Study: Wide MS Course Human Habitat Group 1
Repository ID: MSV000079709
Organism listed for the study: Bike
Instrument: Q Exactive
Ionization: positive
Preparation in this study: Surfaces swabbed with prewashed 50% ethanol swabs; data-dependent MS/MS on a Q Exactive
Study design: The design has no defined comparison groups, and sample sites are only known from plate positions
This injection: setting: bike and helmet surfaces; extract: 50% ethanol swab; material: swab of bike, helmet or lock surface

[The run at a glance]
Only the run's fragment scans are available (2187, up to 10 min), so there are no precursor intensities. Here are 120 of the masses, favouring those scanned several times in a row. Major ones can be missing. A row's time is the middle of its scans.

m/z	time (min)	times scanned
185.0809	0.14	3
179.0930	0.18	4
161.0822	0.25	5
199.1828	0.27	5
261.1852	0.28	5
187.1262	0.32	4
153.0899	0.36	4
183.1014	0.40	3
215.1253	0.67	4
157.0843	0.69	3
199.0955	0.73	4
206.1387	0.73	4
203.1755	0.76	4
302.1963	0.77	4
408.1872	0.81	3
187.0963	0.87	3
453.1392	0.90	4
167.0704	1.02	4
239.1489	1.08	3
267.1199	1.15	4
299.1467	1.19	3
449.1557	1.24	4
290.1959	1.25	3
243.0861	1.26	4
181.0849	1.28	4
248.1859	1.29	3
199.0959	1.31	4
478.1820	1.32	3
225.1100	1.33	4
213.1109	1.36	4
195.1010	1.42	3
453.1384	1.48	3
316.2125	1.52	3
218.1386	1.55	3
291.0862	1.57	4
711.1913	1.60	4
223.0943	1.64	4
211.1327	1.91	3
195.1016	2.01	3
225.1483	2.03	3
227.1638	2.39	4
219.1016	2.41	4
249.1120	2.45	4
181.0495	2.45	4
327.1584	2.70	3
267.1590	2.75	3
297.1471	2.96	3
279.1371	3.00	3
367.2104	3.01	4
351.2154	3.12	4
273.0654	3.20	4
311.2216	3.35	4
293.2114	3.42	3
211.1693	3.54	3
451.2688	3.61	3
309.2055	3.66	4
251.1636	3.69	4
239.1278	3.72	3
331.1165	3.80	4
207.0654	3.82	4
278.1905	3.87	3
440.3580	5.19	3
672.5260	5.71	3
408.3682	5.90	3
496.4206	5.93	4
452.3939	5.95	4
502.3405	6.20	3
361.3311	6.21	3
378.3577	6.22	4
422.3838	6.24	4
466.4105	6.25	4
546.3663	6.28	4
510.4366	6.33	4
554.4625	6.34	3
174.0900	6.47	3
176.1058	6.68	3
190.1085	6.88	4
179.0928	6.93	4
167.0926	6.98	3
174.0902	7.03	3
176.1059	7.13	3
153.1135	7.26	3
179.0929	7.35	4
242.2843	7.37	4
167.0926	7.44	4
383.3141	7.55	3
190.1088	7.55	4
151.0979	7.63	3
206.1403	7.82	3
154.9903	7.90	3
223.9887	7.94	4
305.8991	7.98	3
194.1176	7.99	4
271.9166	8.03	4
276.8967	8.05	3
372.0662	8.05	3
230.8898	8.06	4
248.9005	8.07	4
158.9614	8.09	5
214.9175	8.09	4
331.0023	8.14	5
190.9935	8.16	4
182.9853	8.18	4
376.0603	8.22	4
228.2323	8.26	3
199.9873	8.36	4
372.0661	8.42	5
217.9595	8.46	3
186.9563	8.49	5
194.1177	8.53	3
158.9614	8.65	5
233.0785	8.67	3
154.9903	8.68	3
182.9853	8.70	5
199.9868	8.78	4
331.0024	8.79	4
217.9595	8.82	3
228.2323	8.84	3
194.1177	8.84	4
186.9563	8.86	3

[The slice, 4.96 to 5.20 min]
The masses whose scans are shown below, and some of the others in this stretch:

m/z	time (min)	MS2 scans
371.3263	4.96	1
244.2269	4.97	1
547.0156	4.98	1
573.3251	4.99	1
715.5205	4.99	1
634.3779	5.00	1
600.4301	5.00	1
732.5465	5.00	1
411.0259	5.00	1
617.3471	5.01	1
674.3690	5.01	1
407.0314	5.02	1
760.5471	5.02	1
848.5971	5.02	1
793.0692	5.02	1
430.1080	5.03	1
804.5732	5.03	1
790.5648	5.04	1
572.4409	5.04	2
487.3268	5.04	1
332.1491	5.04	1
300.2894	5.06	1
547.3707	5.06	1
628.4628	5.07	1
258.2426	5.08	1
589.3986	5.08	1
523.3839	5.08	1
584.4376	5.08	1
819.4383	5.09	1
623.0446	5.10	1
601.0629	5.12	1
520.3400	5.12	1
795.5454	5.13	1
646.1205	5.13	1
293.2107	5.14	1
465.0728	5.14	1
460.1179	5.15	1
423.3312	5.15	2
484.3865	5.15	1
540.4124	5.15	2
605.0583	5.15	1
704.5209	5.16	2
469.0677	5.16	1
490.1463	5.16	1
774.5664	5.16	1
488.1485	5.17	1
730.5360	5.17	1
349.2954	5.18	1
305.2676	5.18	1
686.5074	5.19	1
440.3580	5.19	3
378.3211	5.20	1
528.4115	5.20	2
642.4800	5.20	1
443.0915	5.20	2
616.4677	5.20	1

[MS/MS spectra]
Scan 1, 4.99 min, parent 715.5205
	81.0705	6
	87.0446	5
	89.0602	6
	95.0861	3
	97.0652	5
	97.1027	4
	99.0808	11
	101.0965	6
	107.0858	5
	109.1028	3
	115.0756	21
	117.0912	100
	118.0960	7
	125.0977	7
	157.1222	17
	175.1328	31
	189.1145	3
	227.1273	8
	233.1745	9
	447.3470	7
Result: Tentatively PPG (12), CC(O)COC(C)COC(C)COC(C)COC(C)COC(C)COC(C)COC(C)COC(C)COC(C)COC(C)COC(C)CO (C36H74O13, [M+H]+). Confidence 0.66. Likely class: Organooxygen compounds.
Chance of each structure for C36H74O13 [M+H]+: PPG (12), CC(O)COC(C)COC(C)COC(C)COC(C)COC(C)COC(C)COC(C)COC(C)COC(C)COC(C)COC(C)CO: 66%; something else: 34%
Assigned peaks: 81.0705 C6H9+; 87.0446 C4H7O2+; 89.0602 C4H9O2+; 97.0652 C6H9O+; 99.0808 C6H11O+; 101.0965 C6H13O+; 107.0858 C8H11+; 115.0756 C6H11O2+; 117.0912 C6H13O2+; 157.1222 C9H17O2+; 175.1328 C9H19O3+; 227.1273 C12H19O4+; 233.1745 C12H25O4+

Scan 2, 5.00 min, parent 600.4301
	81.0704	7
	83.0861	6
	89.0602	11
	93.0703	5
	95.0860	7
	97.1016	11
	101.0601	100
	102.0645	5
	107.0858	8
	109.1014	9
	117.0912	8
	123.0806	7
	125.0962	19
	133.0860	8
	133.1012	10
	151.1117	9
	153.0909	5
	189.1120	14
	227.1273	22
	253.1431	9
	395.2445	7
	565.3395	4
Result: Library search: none. No formula scored well. Low-mass fragments fit 151.1117 C10H15O+, 133.1012 C10H13+, 133.0860 C6H13O3+, 125.0962 C8H13O+, 123.0806 C8H11O+, 117.0912 C6H13O2+, 109.1014 C8H13+, 107.0858 C8H11+, 101.0601 C5H9O2+, 97.1016 C7H13+, 95.0860 C7H11+, 89.0602 C4H9O2+, 83.0861 C6H11+, 81.0704 C6H9+.

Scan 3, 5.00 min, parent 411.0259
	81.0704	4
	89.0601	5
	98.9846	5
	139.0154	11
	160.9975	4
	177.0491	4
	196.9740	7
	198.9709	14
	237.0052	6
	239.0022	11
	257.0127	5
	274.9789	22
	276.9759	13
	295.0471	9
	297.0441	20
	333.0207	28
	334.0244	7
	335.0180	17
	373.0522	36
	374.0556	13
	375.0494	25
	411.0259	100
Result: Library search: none. No formula scored well. Mass differences fit HCl to 375.0494. Low-mass fragments fit 89.0601 C4H9O2+, 81.0704 C6H9+.

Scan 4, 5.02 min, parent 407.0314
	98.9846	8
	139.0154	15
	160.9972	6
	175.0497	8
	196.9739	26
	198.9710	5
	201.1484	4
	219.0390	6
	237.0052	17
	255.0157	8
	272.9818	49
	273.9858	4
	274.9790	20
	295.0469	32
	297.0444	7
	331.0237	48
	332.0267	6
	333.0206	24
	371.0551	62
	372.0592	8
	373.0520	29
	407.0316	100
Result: Ion C12H24Cl3NaO5P+, likely [M+Na]+ of C12H24Cl3O5P; structure open. Confidence 0.93. Likely class: Organic phosphoric acids and derivatives.
Assigned peaks: 371.0551 C12H23Cl2NaO5P+; 407.0316 C12H24Cl3NaO5P+ precursor

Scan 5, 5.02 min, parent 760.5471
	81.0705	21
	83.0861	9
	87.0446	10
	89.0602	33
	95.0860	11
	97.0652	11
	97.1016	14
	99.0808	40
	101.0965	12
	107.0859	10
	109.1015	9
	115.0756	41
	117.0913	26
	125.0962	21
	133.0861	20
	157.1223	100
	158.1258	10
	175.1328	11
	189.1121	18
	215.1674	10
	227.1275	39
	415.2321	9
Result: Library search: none. No formula scored well. Low-mass fragments fit 157.1223 C9H17O2+, 133.0861 C6H13O3+, 125.0962 C8H13O+, 117.0913 C6H13O2+, 115.0756 C6H11O2+, 109.1015 C8H13+, 107.0859 C8H11+, 101.0965 C6H13O+, 99.0808 C6H11O+, 97.1016 C7H13+, 97.0652 C6H9O+, 95.0860 C7H11+, 89.0602 C4H9O2+, 87.0446 C4H7O2+, 83.0861 C6H11+, 81.0705 C6H9+. Commonly read as 133.0861 (polyethylene glycol unit), 89.0602 (polyethylene glycol unit), though other structures fit.

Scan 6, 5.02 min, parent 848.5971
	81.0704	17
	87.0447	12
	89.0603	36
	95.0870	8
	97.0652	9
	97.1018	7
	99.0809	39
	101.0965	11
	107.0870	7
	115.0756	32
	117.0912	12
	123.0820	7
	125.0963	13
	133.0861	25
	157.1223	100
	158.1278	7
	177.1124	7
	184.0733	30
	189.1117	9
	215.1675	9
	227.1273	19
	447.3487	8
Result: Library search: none. No formula scored well. Low-mass fragments fit 157.1223 C9H17O2+, 133.0861 C6H13O3+, 125.0963 C8H13O+, 117.0912 C6H13O2+, 115.0756 C6H11O2+, 101.0965 C6H13O+, 99.0809 C6H11O+, 97.1018 C7H13+, 97.0652 C6H9O+, 89.0603 C4H9O2+, 87.0447 C4H7O2+, 81.0704 C6H9+. Commonly read as 133.0861 (polyethylene glycol unit), 89.0603 (polyethylene glycol unit), though other structures fit.

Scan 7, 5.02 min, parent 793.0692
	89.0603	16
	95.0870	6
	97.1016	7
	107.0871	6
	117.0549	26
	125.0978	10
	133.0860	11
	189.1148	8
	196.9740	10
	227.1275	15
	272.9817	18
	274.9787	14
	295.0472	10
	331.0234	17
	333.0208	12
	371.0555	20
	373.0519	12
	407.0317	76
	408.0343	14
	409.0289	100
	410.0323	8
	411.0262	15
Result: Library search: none. No formula scored well. Low-mass fragments fit 133.0860 C6H13O3+, 117.0549 C5H9O3+, 97.1016 C7H13+, 89.0603 C4H9O2+. Commonly read as 89.0603 (polyethylene glycol unit), though other structures fit.

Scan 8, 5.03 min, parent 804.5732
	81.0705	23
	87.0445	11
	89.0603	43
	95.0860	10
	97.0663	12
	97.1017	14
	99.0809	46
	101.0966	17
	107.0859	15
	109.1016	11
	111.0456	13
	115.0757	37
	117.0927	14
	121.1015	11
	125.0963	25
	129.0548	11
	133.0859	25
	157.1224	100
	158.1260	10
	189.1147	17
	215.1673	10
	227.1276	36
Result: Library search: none. No formula scored well. Low-mass fragments fit 157.1224 C9H17O2+, 133.0859 C6H13O3+, 129.0548 C6H9O3+, 125.0963 C8H13O+, 121.1015 C9H13+, 115.0757 C6H11O2+, 109.1016 C8H13+, 107.0859 C8H11+, 101.0966 C6H13O+, 99.0809 C6H11O+, 97.1017 C7H13+, 95.0860 C7H11+, 89.0603 C4H9O2+, 87.0445 C4H7O2+, 81.0705 C6H9+. Commonly read as 133.0859 (polyethylene glycol unit), 89.0603 (polyethylene glycol unit), though other structures fit.

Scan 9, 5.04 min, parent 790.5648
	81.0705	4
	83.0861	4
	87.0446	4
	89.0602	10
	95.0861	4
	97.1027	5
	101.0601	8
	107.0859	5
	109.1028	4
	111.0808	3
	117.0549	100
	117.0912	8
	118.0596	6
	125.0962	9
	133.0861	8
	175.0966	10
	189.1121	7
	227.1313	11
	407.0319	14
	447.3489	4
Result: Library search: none. No formula scored well. Low-mass fragments fit 133.0861 C6H13O3+, 125.0962 C8H13O+, 117.0912 C6H13O2+, 117.0549 C5H9O3+, 101.0601 C5H9O2+, 89.0602 C4H9O2+.

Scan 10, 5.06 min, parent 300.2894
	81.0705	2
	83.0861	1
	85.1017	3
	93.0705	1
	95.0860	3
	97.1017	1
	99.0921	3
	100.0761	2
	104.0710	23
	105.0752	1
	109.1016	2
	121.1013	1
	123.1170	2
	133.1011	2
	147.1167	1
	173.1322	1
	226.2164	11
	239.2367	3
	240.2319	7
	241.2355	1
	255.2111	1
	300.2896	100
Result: Ion formula C18H38NO2+; adduct and structure open. Confidence 1.00.
Assigned peaks: 81.0705 C6H9+; 83.0861 C6H11+; 85.1017 C6H13+; 93.0705 C7H9+; 95.0860 C7H11+; 97.1017 C7H13+; 100.0761 C5H10NO+; 104.0710 C4H10NO2+; 109.1016 C8H13+; 123.1170 C9H15+; 133.1011 C10H13+; 147.1167 C11H15+; 226.2164 C14H28NO+; 239.2367 C16H31O+; 240.2319 C15H30NO+; 300.2896 C18H38NO2+ precursor

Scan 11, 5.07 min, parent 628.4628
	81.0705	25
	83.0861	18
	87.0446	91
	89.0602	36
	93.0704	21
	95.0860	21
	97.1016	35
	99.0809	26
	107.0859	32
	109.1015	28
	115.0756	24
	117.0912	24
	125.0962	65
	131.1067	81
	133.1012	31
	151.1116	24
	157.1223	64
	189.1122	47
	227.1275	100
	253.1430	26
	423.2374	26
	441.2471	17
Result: Best ion formula, uncertain: C31H66NO11+. This ion alone may not settle the call. Confidence 0.63.
Assigned peaks: 81.0705 C6H9+; 83.0861 C6H11+; 87.0446 C4H7O2+; 89.0602 C4H9O2+; 93.0704 C7H9+; 95.0860 C7H11+; 97.1016 C7H13+; 99.0809 C6H11O+; 107.0859 C8H11+; 109.1015 C8H13+; 115.0756 C6H11O2+; 117.0912 C6H13O2+; 125.0962 C8H13O+; 131.1067 C7H15O2+; 133.1012 C10H13+; 151.1116 C10H15O+; 157.1223 C9H17O2+; 189.1122 C9H17O4+; 227.1275 C12H19O4+; 253.1430 C14H21O4+

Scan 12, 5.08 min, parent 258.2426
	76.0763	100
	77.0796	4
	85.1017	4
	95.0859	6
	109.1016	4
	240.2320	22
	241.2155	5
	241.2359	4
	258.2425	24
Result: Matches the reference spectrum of Lauric isopropanolamide. Formula C15H31NO2, ion [M+H]+, structure CCCCCCCCCCCC(=O)NCC(C)O. Branching and double-bond position are not determined by this spectrum. Class: Lipids and lipid-like molecules / Fatty Acyls.
Assigned peaks: 76.0763 C3H10NO+; 85.1017 C6H13+; 95.0859 C7H11+; 109.1016 C8H13+; 240.2320 C15H30NO+; 241.2155 C15H29O2+; 258.2425 C15H32NO2+ precursor

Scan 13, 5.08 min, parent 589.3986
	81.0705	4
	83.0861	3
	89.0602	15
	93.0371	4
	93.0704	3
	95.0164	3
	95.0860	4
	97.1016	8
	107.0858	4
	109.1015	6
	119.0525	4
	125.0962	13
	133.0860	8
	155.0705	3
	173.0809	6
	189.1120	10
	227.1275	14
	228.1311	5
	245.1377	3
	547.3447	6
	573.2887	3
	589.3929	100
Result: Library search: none. No formula scored well. Low-mass fragments fit 155.0705 C8H11O3+, 133.0860 C6H13O3+, 125.0962 C8H13O+, 109.1015 C8H13+, 107.0858 C8H11+, 97.1016 C7H13+, 95.0860 C7H11+, 93.0704 C7H9+, 89.0602 C4H9O2+, 83.0861 C6H11+, 81.0705 C6H9+. Commonly read as 133.0860 (polyethylene glycol unit), 89.0602 (polyethylene glycol unit), though other structures fit.

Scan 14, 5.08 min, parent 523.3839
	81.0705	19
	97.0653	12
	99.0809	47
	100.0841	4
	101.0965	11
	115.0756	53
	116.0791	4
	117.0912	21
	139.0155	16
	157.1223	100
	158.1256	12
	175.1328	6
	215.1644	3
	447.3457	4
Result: Ion formula C27H55O9+; adduct and structure open. This ion alone may not settle the call. Confidence 0.97.
Assigned peaks: 81.0705 C6H9+; 97.0653 C6H9O+; 99.0809 C6H11O+; 101.0965 C6H13O+; 115.0756 C6H11O2+; 117.0912 C6H13O2+; 157.1223 C9H17O2+; 175.1328 C9H19O3+

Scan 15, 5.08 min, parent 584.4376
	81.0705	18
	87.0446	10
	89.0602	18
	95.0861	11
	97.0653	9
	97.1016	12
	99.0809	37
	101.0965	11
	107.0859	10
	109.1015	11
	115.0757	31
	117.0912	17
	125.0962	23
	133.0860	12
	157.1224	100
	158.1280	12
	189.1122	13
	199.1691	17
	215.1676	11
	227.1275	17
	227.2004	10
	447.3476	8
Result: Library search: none. Tentative formulas, best first: C29H62NO10+, score 0.16. Low-mass fragments fit 157.1224 C9H17O2+, 133.0860 C6H13O3+, 125.0962 C8H13O+, 117.0912 C6H13O2+, 115.0757 C6H11O2+, 109.1015 C8H13+, 107.0859 C8H11+, 101.0965 C6H13O+, 99.0809 C6H11O+, 97.1016 C7H13+, 97.0653 C6H9O+, 95.0861 C7H11+, 89.0602 C4H9O2+, 87.0446 C4H7O2+, 81.0705 C6H9+. Commonly read as 89.0602 (polyethylene glycol unit), though other structures fit.

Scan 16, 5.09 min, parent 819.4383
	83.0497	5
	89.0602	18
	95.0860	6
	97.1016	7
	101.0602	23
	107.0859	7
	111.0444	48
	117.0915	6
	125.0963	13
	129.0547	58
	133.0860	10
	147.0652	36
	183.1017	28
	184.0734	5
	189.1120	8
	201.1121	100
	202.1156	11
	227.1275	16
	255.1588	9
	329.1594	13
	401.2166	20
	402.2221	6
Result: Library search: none. No formula scored well. Low-mass fragments fit 147.0652 C6H11O4+, 133.0860 C6H13O3+, 129.0547 C6H9O3+, 125.0963 C8H13O+, 117.0915 C6H13O2+, 111.0444 C6H7O2+, 107.0859 C8H11+, 101.0602 C5H9O2+, 97.1016 C7H13+, 95.0860 C7H11+, 89.0602 C4H9O2+, 83.0497 C5H7O+. Commonly read as 89.0602 (polyethylene glycol unit), though other structures fit.

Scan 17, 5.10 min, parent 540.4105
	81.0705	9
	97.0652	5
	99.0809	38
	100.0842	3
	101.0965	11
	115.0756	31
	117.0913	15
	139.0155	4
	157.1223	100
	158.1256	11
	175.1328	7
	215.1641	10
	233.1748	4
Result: Ion C27H58NO9+, likely [M+NH4]+ of C27H54O9; structure open. Confidence 0.97. Likely class: Organooxygen compounds.
Chance of each structure for C27H54O9 [M+NH4]+: C=CCOCC(C)OCC(C)OCC(C)OCC(C)OCC(C)OCC(C)OCC(C)OCC(C)O (in silico): 20%; something else: 80%
Assigned peaks: 81.0705 C6H9+; 97.0652 C6H9O+; 99.0809 C6H11O+; 101.0965 C6H13O+; 115.0756 C6H11O2+; 117.0913 C6H13O2+; 157.1223 C9H17O2+; 175.1328 C9H19O3+; 215.1641 C12H23O3+

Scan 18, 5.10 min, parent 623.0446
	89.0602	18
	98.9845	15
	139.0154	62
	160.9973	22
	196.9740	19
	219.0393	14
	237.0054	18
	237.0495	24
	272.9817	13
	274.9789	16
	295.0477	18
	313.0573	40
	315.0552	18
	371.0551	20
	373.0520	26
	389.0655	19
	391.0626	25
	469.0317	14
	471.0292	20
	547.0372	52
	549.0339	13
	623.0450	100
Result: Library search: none. No formula scored well. Low-mass fragments fit 89.0602 C4H9O2+. Commonly read as 89.0602 (polyethylene glycol unit), though other structures fit.

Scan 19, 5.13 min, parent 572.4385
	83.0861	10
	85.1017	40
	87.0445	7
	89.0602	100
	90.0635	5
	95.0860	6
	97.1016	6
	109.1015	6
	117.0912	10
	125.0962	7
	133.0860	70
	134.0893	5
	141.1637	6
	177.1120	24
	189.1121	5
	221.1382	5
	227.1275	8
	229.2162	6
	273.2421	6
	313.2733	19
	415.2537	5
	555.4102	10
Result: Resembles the [M+NH4]+ spectrum of Polidocanol (CCCCCCCCCCCCOCCOCCOCCOCCOCCOCCOCCOCCOCCO, m/z 600.4681); the precursor differs by -C2H4. Formula C28H58O10, [M+NH4]+. Treat the relationship as a lead only.
Assigned peaks: 83.0861 C6H11+; 85.1017 C6H13+; 87.0445 C4H7O2+; 89.0602 C4H9O2+; 97.1016 C7H13+; 117.0912 C6H13O2+; 133.0860 C6H13O3+; 141.1637 C10H21+; 177.1120 C8H17O4+; 221.1382 C10H21O5+; 229.2162 C14H29O2+; 273.2421 C16H33O3+; 415.2537 C18H39O10+; 555.4102 C28H59O10+

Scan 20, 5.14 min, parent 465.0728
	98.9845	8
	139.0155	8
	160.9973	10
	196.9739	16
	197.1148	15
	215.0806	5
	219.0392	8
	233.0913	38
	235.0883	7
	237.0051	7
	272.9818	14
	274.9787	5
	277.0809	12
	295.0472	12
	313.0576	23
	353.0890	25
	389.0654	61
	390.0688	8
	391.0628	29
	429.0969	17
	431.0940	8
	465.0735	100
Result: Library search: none. No formula scored well. Mass differences fit HCl to 429.0969.

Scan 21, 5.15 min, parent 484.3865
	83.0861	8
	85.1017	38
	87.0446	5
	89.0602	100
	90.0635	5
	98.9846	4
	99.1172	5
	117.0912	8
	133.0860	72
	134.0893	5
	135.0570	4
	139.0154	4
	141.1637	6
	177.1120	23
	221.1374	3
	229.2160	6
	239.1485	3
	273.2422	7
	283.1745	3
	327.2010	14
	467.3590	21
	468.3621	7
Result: Ion C24H54NO8+, likely [M+NH4]+ of C24H50O8; structure open. Confidence 0.99. Likely class: Organooxygen compounds.
Chance of each structure for C24H50O8 [M+NH4]+: CCCCCCCCCCOCCOCCOCCOCCOCCOCCOCCO: 50%; something else: 50%
Assigned peaks: 83.0861 C6H11+; 85.1017 C6H13+; 87.0446 C4H7O2+; 89.0602 C4H9O2+; 99.1172 C7H15+; 117.0912 C6H13O2+; 133.0860 C6H13O3+; 141.1637 C10H21+; 177.1120 C8H17O4+; 229.2160 C14H29O2+; 327.2010 C14H31O8+; 467.3590 C24H51O8+

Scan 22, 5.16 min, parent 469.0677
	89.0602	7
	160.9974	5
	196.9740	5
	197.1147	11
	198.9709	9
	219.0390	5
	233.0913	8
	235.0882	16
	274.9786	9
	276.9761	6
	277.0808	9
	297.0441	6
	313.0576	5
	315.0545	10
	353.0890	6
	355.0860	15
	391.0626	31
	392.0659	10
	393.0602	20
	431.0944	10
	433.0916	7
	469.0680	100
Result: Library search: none. No formula scored well. Mass differences fit HCl to 433.0916. Low-mass fragments fit 89.0602 C4H9O2+. Commonly read as 89.0602 (polyethylene glycol unit), though other structures fit.

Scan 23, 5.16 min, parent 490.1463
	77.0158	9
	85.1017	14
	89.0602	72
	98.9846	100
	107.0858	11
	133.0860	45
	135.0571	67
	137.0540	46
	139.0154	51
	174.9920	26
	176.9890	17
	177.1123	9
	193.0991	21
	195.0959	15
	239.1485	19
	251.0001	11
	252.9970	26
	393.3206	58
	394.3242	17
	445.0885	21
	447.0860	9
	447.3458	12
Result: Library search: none. No formula scored well. Mass differences fit C2H7N to 445.0885. Low-mass fragments fit 133.0860 C6H13O3+, 107.0858 C8H11+, 89.0602 C4H9O2+, 85.1017 C6H13+. Commonly read as 133.0860 (polyethylene glycol unit), 89.0602 (polyethylene glycol unit), though other structures fit.

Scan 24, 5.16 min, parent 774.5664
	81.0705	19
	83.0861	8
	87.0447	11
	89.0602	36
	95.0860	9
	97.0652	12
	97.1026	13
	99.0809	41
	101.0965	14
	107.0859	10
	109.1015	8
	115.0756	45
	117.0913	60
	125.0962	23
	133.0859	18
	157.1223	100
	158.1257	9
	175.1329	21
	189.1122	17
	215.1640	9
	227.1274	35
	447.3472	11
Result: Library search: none. No formula scored well. Low-mass fragments fit 157.1223 C9H17O2+, 133.0859 C6H13O3+, 125.0962 C8H13O+, 117.0913 C6H13O2+, 115.0756 C6H11O2+, 109.1015 C8H13+, 107.0859 C8H11+, 101.0965 C6H13O+, 99.0809 C6H11O+, 97.0652 C6H9O+, 95.0860 C7H11+, 89.0602 C4H9O2+, 87.0447 C4H7O2+, 83.0861 C6H11+, 81.0705 C6H9+. Commonly read as 133.0859 (polyethylene glycol unit), 89.0602 (polyethylene glycol unit), though other structures fit.

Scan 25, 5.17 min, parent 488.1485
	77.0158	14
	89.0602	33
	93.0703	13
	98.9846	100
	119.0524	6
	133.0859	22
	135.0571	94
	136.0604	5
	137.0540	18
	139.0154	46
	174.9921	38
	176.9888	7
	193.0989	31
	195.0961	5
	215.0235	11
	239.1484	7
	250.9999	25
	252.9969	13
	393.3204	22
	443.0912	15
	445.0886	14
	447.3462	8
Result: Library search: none. No formula scored well. Mass differences fit C2H7N to 443.0912. Low-mass fragments fit 133.0859 C6H13O3+, 93.0703 C7H9+, 89.0602 C4H9O2+. Commonly read as 133.0859 (polyethylene glycol unit), 89.0602 (polyethylene glycol unit), though other structures fit.

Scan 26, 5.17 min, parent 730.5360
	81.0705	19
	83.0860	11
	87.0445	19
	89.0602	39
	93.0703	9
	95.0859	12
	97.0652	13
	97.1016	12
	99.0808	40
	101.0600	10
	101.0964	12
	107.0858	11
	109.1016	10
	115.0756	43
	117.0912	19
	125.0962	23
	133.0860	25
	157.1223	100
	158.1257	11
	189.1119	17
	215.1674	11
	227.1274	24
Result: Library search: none. Tentative formulas, best first: C40H77NO8P+, score 0.24. Low-mass fragments fit 157.1223 C9H17O2+, 133.0860 C6H13O3+, 125.0962 C8H13O+, 117.0912 C6H13O2+, 115.0756 C6H11O2+, 109.1016 C8H13+, 107.0858 C8H11+, 101.0964 C6H13O+, 101.0600 C5H9O2+, 99.0808 C6H11O+, 97.1016 C7H13+, 97.0652 C6H9O+, 95.0859 C7H11+, 93.0703 C7H9+, 89.0602 C4H9O2+, 87.0445 C4H7O2+, 83.0860 C6H11+, 81.0705 C6H9+. Commonly read as 133.0860 (polyethylene glycol unit), 89.0602 (polyethylene glycol unit), though other structures fit.

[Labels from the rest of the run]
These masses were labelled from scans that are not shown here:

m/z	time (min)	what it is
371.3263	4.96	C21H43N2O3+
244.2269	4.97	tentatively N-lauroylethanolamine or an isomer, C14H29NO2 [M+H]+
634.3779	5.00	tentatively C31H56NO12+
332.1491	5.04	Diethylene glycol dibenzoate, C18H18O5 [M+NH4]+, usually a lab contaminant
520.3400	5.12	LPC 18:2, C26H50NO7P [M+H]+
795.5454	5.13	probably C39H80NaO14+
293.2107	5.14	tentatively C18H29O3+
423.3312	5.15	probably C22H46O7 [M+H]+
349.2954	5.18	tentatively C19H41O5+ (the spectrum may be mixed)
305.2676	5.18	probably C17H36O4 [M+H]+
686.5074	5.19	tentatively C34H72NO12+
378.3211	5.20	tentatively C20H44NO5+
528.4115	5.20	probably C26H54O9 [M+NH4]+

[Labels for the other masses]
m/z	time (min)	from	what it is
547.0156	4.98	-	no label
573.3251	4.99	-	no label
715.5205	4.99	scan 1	tentatively PPG (12), C36H74O13 [M+H]+, usually a lab contaminant
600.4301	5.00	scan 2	no label
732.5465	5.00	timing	probably [M+NH4]+ of the molecule that gives 715.5205 (tentatively PPG (12)), usually a lab contaminant
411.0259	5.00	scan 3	no label
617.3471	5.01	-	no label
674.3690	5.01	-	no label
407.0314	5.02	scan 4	probably C12H24Cl3O5P [M+Na]+
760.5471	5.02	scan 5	no label
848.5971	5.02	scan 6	no label
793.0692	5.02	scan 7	no label
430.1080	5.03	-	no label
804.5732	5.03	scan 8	no label
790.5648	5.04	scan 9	no label
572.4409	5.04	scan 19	probably C28H58O10 [M+NH4]+
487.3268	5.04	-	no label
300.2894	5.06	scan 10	C18H38NO2+
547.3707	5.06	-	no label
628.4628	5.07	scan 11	tentatively C31H66NO11+
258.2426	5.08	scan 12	putatively Lauric isopropanolamide or an isomer, C15H31NO2 [M+H]+
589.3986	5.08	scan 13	no label
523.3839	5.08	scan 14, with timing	probably [M+H]+ of the molecule that gives 540.4124 (C27H54O9)
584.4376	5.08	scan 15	no label
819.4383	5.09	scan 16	no label
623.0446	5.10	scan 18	no label
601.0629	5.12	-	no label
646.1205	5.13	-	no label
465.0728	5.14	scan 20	no label
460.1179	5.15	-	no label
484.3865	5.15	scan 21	probably C24H50O8 [M+NH4]+
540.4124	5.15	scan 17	probably C27H54O9 [M+NH4]+
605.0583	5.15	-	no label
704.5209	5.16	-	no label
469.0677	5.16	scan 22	no label
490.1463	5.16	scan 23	no label
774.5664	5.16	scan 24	no label
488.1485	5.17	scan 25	no label
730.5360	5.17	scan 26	no label
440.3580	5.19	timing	probably [M+NH4]+ of the molecule that gives 423.3312 (C22H46O7)
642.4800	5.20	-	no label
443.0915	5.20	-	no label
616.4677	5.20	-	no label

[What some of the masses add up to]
- At 4.99 min, 2 masses probably come from one molecule, tentatively PPG (12) (C36H74O13), usually a lab contaminant: 715.5205 [M+H]+ and 732.5465 [M+NH4]+.
- At 5.15 min, 2 masses probably come from one molecule, C22H46O7: 423.3312 [M+H]+ and 440.3580 [M+NH4]+.
- At 5.15 min, 2 masses probably come from one molecule, C27H54O9: 540.4124 [M+NH4]+ and 523.3839 [M+H]+.